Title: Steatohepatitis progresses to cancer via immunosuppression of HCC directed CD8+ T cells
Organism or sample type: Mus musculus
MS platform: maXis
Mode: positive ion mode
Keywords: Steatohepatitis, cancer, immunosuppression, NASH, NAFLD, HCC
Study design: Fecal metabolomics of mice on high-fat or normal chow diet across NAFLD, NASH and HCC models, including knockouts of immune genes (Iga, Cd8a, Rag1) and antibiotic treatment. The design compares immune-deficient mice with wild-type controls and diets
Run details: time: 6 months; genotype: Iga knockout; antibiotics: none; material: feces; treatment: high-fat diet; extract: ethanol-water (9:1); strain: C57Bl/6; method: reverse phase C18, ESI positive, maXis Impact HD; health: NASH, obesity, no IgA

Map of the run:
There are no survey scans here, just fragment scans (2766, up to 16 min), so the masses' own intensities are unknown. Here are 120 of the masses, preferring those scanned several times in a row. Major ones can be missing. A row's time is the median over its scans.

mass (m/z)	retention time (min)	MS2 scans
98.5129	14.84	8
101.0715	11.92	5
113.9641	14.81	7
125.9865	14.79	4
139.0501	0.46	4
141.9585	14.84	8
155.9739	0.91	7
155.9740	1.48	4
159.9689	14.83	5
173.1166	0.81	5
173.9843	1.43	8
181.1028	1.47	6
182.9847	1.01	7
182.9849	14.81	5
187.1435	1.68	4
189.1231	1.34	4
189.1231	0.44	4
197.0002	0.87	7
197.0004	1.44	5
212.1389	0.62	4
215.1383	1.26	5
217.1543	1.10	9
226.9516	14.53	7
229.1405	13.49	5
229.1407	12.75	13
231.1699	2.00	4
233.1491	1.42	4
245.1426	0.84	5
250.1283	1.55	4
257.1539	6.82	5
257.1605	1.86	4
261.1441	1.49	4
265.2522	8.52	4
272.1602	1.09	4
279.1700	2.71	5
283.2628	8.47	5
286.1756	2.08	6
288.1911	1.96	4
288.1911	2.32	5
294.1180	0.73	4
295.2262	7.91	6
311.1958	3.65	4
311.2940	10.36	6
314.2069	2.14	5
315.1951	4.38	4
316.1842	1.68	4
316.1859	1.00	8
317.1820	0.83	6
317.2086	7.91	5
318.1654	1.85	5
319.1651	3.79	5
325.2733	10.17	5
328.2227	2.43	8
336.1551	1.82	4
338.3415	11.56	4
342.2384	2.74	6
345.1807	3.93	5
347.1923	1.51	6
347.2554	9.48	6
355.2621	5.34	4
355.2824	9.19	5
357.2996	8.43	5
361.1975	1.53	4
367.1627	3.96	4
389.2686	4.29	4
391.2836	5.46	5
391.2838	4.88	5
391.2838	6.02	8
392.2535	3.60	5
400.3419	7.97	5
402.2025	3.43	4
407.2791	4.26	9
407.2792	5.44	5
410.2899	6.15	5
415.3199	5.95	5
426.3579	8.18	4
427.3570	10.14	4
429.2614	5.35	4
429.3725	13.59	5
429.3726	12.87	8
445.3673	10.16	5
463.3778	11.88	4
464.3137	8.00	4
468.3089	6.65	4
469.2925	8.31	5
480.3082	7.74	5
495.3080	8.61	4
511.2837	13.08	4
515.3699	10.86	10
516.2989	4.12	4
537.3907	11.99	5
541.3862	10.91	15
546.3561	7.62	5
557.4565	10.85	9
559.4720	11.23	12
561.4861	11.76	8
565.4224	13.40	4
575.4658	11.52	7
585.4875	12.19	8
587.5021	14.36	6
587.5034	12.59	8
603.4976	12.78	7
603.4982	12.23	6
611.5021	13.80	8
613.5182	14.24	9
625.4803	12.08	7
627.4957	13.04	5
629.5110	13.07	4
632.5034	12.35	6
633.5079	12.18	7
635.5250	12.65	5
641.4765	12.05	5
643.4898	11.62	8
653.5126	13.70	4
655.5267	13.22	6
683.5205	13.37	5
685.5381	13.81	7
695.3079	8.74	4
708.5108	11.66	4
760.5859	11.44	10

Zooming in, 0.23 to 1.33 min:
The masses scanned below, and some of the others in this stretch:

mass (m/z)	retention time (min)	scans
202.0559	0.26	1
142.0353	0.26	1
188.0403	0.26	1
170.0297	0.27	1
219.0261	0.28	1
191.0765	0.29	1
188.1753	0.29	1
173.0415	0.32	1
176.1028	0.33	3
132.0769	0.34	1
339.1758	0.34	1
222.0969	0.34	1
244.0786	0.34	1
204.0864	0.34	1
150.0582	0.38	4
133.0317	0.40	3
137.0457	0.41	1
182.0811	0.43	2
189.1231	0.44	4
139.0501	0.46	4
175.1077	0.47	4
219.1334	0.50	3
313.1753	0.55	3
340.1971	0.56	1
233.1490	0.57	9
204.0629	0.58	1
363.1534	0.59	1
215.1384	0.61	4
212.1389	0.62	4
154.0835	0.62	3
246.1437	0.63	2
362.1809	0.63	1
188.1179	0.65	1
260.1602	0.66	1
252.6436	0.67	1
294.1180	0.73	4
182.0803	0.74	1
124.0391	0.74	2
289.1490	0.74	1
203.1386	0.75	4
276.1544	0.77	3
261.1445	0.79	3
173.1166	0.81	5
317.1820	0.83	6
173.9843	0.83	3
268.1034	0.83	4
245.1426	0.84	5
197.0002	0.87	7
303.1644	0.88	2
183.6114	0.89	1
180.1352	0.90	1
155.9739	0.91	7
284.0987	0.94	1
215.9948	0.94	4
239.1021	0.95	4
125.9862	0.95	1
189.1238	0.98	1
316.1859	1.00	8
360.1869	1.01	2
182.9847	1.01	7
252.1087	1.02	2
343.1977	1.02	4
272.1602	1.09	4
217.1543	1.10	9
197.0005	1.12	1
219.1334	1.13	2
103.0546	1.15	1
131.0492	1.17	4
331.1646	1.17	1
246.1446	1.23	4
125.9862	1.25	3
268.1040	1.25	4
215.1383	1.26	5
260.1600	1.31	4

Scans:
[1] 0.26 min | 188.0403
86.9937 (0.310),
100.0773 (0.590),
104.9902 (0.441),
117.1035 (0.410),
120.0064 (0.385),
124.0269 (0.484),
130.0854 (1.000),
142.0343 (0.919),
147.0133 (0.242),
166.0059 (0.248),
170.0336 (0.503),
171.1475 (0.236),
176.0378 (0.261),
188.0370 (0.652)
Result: Mass differences fit CH2O2 to 142.0343.

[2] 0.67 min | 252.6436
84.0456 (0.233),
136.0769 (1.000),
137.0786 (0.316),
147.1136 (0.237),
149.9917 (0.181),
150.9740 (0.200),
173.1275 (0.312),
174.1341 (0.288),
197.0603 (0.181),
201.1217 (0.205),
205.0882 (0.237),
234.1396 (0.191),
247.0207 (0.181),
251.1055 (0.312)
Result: Not annotated.

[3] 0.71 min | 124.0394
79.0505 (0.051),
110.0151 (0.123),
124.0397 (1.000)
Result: Ion formula probably C6H6NO2+. This scan alone may not settle the call.

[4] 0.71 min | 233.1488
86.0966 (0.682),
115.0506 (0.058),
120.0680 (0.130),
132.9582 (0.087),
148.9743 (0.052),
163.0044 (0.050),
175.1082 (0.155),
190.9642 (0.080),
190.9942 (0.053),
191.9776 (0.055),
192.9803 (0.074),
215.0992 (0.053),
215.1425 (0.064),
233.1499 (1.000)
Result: Ion C10H21N2O4+, likely [M+H]+ of C10H20N2O4; structure open. Class: Carboxylic acids and derivatives.
Fragment ions:
- 233.1499 = C10H21N2O4+ precursor
- 175.1082 = C7H15N2O3+ (loss of C3H6O)
- 120.0680 = C7H8N2+•
- 115.0506 = C4H7N2O2+ (loss of C6H14O2)
- 86.0966 = C5H12N+ (loss of C5H9NO4)
Structure candidates for C10H20N2O4 [M+H]+, most likely first:
- CCC(C)C(N)C(=O)NC(CCO)C(=O)O (in silico) (8%)
- Ile-Thr, CCC(C)C(N)C(=O)NC(C(=O)O)C(C)O (5%)
- none of these (87%)

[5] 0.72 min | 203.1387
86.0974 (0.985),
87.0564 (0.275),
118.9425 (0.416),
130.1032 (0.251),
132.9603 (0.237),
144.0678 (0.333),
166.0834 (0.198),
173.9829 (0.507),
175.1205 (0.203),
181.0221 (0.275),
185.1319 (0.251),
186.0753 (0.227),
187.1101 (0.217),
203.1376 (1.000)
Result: The ion is C9H19N2O3+. This scan alone may not settle the call. Much of the strong signal is not assigned to this ion.

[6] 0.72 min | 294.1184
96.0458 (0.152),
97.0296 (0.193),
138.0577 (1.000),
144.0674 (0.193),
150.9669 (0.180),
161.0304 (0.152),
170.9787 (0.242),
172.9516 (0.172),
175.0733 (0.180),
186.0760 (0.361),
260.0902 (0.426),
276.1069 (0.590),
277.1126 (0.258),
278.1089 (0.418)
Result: The ion is C11H20NO8+. Much of the strong signal is not assigned to this ion.

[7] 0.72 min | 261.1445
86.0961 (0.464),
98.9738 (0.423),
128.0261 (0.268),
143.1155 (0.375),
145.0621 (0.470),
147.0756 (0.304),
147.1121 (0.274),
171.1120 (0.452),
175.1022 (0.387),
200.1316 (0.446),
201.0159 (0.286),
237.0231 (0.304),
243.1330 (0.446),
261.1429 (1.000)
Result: The ion is C11H21N2O5+. This scan alone may not settle the call. Much of the strong signal is not assigned to this ion.

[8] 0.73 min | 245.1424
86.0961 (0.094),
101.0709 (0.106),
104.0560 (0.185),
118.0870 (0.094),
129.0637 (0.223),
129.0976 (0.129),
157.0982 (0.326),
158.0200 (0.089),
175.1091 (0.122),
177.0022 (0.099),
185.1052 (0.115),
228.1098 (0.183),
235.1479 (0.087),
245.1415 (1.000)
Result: Low-mass fragments fit 101.0709 C4H9N2O+, 86.0961 C5H12N+. Possible markers: 86.0961 (leucine or isoleucine immonium).

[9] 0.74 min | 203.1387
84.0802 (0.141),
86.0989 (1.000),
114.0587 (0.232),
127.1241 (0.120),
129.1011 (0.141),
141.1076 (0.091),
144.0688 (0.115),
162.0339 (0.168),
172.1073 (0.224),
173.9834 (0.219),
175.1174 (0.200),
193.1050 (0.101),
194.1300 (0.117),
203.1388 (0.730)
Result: The ion is C9H19N2O3+. This scan alone may not settle the call. Much of the strong signal is not assigned to this ion.

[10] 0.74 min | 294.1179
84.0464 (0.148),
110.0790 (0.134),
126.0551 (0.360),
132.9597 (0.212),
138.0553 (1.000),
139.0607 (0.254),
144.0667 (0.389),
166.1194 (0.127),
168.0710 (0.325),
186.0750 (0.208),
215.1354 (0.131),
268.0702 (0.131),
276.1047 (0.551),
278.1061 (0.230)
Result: [M+H]+ of C11H19NO8; best candidate, uncertain: N-Acetylmuramic Acid, CC(=O)NC1C(O)OC(CO)C(O)C1OC(C)C(=O)O.

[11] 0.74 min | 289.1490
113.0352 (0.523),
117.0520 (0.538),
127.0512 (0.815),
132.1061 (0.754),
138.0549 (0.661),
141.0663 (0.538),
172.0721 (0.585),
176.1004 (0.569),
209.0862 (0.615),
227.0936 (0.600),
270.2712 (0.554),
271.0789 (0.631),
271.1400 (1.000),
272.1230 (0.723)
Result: Ion formula probably C11H21N4O5+. This scan alone may not settle the call.

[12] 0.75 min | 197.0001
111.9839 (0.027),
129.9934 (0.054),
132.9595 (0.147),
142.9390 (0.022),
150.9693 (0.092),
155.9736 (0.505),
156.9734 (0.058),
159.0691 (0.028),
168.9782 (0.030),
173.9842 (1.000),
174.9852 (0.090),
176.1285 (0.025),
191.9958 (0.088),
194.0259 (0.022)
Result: Reads as inorganic or metal-containing ion.

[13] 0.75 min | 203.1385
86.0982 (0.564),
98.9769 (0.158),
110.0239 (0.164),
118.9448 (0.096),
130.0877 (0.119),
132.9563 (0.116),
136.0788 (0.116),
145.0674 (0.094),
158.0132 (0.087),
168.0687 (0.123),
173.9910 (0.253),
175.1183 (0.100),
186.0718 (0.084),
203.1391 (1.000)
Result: The ion is C9H19N2O3+. This scan alone may not settle the call.

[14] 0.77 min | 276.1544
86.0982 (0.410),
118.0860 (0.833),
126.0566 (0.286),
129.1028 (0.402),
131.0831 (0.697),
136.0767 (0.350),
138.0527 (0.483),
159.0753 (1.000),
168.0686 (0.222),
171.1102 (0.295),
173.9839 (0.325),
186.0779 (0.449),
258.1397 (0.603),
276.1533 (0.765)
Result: Low-mass fragments fit 129.1028 C6H13N2O+, 118.0860 C5H12NO2+.

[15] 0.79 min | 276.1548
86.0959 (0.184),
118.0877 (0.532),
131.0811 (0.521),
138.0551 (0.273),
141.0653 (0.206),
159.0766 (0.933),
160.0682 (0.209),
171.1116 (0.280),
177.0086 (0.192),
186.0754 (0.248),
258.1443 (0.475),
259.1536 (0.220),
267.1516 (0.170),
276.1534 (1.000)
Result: Mass differences fit H2O to 258.1443. Low-mass fragments fit 159.0766 C6H11N2O3+, 141.0653 C6H9N2O2+, 131.0811 C5H11N2O2+, 86.0959 C5H12N+.

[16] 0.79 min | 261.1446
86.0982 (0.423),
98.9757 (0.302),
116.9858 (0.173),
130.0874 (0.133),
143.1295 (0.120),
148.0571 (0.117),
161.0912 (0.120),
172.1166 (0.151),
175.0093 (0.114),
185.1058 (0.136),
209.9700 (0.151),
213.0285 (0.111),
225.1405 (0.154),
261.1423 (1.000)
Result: No annotation.

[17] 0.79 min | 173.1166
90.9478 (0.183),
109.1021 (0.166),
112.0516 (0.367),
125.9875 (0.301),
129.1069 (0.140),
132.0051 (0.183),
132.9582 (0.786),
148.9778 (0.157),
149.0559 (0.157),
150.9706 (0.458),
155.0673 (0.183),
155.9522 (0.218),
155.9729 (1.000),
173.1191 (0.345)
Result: Unassigned.

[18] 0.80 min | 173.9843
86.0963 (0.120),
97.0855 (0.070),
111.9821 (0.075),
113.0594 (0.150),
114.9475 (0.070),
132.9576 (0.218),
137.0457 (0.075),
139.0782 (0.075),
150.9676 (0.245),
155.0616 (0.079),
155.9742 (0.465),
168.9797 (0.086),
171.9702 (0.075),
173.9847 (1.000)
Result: Ion formula probably C3H3ClFN3NaO+. This scan alone may not settle the call.

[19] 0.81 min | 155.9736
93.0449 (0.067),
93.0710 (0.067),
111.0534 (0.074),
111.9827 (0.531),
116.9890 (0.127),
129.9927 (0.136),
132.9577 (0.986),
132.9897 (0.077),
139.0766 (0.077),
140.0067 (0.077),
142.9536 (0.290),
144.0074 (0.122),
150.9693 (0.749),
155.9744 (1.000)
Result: Reads as inorganic or metal-containing ion.

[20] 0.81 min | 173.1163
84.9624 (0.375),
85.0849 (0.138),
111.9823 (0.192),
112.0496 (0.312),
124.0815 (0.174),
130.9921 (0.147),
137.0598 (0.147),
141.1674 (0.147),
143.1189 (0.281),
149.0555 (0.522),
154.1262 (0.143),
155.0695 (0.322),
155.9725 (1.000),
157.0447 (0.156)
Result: Ion formula probably C9H17O3+. May be an in-source fragment. Much of the strong signal is not assigned to this ion.

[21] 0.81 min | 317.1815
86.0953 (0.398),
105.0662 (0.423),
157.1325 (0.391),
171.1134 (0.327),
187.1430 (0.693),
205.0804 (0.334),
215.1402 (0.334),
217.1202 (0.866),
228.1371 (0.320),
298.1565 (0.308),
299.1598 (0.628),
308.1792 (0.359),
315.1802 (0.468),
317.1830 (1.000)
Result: Ion formula probably C13H25N4O5+. The call may need more than this one scan.

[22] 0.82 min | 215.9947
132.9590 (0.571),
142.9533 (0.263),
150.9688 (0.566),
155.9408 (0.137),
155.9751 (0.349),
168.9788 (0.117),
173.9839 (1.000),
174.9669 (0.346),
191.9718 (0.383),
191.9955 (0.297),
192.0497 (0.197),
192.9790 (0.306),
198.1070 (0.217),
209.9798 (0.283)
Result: Reads as inorganic or metal-containing ion.

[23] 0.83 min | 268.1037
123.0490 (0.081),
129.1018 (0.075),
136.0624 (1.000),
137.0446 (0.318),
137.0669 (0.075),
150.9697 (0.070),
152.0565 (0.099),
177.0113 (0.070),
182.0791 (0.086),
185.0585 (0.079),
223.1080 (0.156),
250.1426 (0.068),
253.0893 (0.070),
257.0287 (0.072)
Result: Ion formula probably C10H14N5O4+.
Fragment ions:
- 152.0565 = C5H6N5O+ (loss of C5H8O3)
- 136.0624 = C5H6N5+ (loss of C5H8O4)
Structure candidates for C10H13N5O4 [M+H]+, most likely first:
- Adenosine, Nc1ncnc2c1ncn2C1OC(CO)C(O)C1O (26%)
- 2-(hydroxymethyl)-5-(2-imino-1H-purin-9-yl)oxolane-3,4-diol, N=c1nc2c(c[nH]1)ncn2C1OC(CO)C(O)C1O (5%)
- 2-(6-aminopurin-9-yl)oxane-3,4,5-triol, Nc1ncnc2c1ncn2C1OCC(O)C(O)C1O (4%)
- none of these (65%)

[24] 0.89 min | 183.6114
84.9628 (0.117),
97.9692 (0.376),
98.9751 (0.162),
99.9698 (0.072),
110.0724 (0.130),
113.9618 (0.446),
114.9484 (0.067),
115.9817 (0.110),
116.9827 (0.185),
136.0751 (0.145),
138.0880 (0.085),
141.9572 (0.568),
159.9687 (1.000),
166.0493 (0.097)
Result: Reads as inorganic or metal-containing ion.

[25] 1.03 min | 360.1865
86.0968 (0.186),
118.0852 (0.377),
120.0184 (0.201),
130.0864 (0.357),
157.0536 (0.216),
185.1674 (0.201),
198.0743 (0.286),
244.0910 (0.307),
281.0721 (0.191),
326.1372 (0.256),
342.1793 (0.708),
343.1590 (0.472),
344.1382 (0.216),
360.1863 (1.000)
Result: Mass differences fit NH3 to 343.1590. Low-mass fragments fit 130.0864 C6H12NO2+, 86.0968 C5H12N+. Possible markers: 86.0968 (leucine or isoleucine immonium).

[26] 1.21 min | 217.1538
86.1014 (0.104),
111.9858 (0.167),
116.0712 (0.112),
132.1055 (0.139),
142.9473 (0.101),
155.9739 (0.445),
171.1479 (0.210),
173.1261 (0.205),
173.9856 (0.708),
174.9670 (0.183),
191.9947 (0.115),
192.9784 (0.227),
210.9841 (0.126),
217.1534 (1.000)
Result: Ion formula probably C10H21N2O3+. This scan alone may not settle the call. Much of the strong signal is not assigned to this ion.

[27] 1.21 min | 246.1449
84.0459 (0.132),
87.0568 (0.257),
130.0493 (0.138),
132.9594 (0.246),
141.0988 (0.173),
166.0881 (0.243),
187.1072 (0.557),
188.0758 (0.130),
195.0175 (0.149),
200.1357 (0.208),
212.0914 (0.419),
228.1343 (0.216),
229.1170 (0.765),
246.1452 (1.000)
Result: The ion is C10H20N3O4+. This scan alone may not settle the call.

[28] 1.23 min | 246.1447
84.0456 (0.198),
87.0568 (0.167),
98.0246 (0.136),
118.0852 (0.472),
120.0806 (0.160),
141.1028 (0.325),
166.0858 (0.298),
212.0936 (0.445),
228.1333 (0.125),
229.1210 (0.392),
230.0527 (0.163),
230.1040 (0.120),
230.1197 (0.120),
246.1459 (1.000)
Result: Ion C10H20N3O4+, likely [M+H]+ of C10H19N3O4; structure open.

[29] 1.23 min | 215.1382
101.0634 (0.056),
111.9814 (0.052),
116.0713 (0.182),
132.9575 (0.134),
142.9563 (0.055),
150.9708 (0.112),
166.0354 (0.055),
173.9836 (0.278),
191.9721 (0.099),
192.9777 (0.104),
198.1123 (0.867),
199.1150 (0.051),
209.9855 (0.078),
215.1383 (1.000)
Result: Ion C10H19N2O3+, likely [M+H]+ of C10H18N2O3; structure open. This scan alone may not settle the call.
Fragment ions:
- 215.1383 = C10H19N2O3+ precursor
- 198.1123 = C10H16NO3+ (loss of NH3)
- 116.0713 = C5H10NO2+ (loss of C5H9NO)

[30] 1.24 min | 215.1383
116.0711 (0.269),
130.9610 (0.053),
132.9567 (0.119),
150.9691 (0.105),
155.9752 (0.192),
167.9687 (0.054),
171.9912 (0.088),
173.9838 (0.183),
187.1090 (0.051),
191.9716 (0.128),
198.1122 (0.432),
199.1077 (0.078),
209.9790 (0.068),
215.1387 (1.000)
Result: Ion formula probably C10H19N2O3+.

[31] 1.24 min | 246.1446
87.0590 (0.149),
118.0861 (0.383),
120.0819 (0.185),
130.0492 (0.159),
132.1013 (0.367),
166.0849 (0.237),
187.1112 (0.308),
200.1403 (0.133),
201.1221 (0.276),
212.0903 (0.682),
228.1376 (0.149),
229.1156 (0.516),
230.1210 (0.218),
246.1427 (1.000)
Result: Mass differences fit CH3NO to 201.1221, CH2O2 to 200.1403. Low-mass fragments fit 130.0492 C5H8NO3+, 118.0861 C5H12NO2+.

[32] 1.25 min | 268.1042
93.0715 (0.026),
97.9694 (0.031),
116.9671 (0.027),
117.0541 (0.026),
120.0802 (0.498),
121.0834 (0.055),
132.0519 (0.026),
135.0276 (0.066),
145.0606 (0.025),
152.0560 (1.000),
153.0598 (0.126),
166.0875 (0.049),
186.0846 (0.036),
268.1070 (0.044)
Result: [M+H]+ of C10H13N5O4; best candidate, uncertain: 2'-Deoxyguanosine, N=c1nc(O)c2ncn(C3CC(O)C(CO)O3)c2[nH]1. Class: Purine nucleosides.
Fragment ions:
- 268.1070 = C10H14N5O4+ precursor
- 152.0560 = C5H6N5O+ (loss of C5H8O3)
- 120.0802 = C8H10N+ (loss of C2H4N4O4)
Structure candidates for C10H13N5O4 [M+H]+, most likely first:
- 2'-Deoxyguanosine, N=c1nc(O)c2ncn(C3CC(O)C(CO)O3)c2[nH]1 (57%)
- Nc1nc(=O)c2ncn(C3OC(CO)CC3O)c2[nH]1 (4%)
- none of these (39%)

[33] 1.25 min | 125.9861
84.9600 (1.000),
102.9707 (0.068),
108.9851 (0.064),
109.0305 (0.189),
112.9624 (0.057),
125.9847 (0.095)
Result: Reads as inorganic or metal-containing ion.

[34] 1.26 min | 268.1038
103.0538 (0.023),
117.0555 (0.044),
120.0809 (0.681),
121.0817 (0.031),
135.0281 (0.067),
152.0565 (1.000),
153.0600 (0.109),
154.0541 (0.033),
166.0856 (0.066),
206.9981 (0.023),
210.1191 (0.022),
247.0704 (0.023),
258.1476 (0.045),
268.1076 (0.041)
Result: [M+H]+ of C10H13N5O4; best candidate, uncertain: 2'-Deoxyguanosine, N=c1nc(O)c2ncn(C3CC(O)C(CO)O3)c2[nH]1. Class: Purine nucleosides.
Fragment ions:
- 152.0565 = C5H6N5O+ (loss of C5H8O3)
- 120.0809 = C8H10N+ (loss of C2H4N4O4)
- 117.0555 = C5H9O3+ (loss of C5H5N5O)
Structure candidates for C10H13N5O4 [M+H]+, most likely first:
- 2'-Deoxyguanosine, N=c1nc(O)c2ncn(C3CC(O)C(CO)O3)c2[nH]1 (57%)
- Nc1nc(=O)c2ncn(C3OC(CO)CC3O)c2[nH]1 (4%)
- none of these (39%)

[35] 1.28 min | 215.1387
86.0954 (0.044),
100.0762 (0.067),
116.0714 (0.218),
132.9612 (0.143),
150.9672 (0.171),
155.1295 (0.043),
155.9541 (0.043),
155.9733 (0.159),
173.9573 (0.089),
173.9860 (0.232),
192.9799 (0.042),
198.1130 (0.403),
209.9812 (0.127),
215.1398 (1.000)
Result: Ion C10H19N2O3+, likely [M+H]+ of C10H18N2O3; structure open.

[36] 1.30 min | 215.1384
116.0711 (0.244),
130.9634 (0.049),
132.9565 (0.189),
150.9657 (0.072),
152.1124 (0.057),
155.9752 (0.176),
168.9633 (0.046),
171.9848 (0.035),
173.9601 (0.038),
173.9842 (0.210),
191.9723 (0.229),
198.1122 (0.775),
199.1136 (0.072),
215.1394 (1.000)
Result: Ion C10H19N2O3+, likely [M+H]+ of C10H18N2O3; structure open.
Fragment ions:
- 215.1394 = C10H19N2O3+ precursor
- 198.1122 = C10H16NO3+ (loss of NH3)
- 116.0711 = C5H10NO2+ (loss of C5H9NO)

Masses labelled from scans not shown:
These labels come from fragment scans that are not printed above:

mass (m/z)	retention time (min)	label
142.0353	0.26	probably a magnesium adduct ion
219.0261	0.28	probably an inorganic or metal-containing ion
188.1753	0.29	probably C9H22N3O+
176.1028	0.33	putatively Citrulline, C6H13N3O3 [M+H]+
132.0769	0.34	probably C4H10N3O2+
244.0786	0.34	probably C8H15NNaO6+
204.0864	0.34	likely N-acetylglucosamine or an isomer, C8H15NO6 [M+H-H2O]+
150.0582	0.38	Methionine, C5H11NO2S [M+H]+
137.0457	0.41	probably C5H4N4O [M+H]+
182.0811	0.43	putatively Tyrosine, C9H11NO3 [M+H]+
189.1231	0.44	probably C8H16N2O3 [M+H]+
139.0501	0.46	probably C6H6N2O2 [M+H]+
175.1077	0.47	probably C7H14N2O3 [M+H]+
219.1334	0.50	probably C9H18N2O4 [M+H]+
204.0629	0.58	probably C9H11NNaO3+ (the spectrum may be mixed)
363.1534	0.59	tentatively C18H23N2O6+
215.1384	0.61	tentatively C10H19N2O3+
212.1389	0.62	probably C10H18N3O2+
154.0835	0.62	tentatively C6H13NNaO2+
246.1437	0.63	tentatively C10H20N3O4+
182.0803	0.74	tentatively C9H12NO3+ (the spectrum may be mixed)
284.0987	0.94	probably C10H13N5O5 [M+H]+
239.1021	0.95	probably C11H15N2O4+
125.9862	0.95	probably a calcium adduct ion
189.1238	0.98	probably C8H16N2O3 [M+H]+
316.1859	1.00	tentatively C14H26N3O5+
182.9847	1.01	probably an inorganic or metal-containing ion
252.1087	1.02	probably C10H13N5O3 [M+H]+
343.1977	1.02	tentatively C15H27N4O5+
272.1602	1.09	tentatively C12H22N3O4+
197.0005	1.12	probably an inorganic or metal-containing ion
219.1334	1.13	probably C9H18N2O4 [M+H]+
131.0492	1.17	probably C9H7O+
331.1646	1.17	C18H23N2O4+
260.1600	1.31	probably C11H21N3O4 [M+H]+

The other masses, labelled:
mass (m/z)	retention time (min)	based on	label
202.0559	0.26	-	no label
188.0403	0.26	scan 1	no label
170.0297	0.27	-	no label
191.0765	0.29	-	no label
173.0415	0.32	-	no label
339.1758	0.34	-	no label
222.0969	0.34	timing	probably [M+H]+ of the molecule that gives 204.0864 (likely N-acetylglucosamine or an isomer)
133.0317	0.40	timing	probably [M+H-NH3]+ of the molecule that gives 150.0582 (Methionine)
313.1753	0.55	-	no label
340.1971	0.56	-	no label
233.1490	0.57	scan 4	probably C10H20N2O4 [M+H]+
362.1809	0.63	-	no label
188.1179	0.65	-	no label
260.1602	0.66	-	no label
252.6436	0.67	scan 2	no label
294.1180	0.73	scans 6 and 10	tentatively N-Acetylmuramic Acid, C11H19NO8 [M+H]+
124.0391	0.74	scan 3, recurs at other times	tentatively C6H6NO2+ (perhaps background, or a peak's tail)
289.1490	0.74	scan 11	tentatively C11H21N4O5+
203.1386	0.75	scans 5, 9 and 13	probably C9H19N2O3+ (the spectrum may be mixed)
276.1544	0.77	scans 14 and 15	no label
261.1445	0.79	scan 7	probably C11H21N2O5+ (the spectrum may be mixed)
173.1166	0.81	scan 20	tentatively C9H17O3+ (the spectrum may be mixed)
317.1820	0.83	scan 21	tentatively C13H25N4O5+
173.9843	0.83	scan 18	tentatively C3H3ClFN3NaO+
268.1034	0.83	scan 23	tentatively C10H14N5O4+
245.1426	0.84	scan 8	no label
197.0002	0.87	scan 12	probably an inorganic or metal-containing ion
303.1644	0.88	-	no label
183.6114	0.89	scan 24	probably an inorganic or metal-containing ion
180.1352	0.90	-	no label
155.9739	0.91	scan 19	probably an inorganic or metal-containing ion
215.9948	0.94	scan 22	probably an inorganic or metal-containing ion
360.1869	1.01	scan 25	no label
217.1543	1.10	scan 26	tentatively C10H21N2O3+ (the spectrum may be mixed)
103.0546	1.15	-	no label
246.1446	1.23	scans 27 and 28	probably C10H19N3O4 [M+H]+
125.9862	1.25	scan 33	probably an inorganic or metal-containing ion
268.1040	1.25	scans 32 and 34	tentatively 2'-Deoxyguanosine, C10H13N5O4 [M+H]+
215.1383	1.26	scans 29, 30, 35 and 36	probably C10H18N2O3 [M+H]+

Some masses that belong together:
- At 0.34 min, 2 masses probably come from one molecule, likely N-acetylglucosamine or an isomer (C8H15NO6): 204.0864 [M+H-H2O]+ and 222.0969 [M+H]+.
- At 0.38 min, 2 masses probably come from one molecule, Methionine (C5H11NO2S): 150.0582 [M+H]+ and 133.0317 [M+H-NH3]+.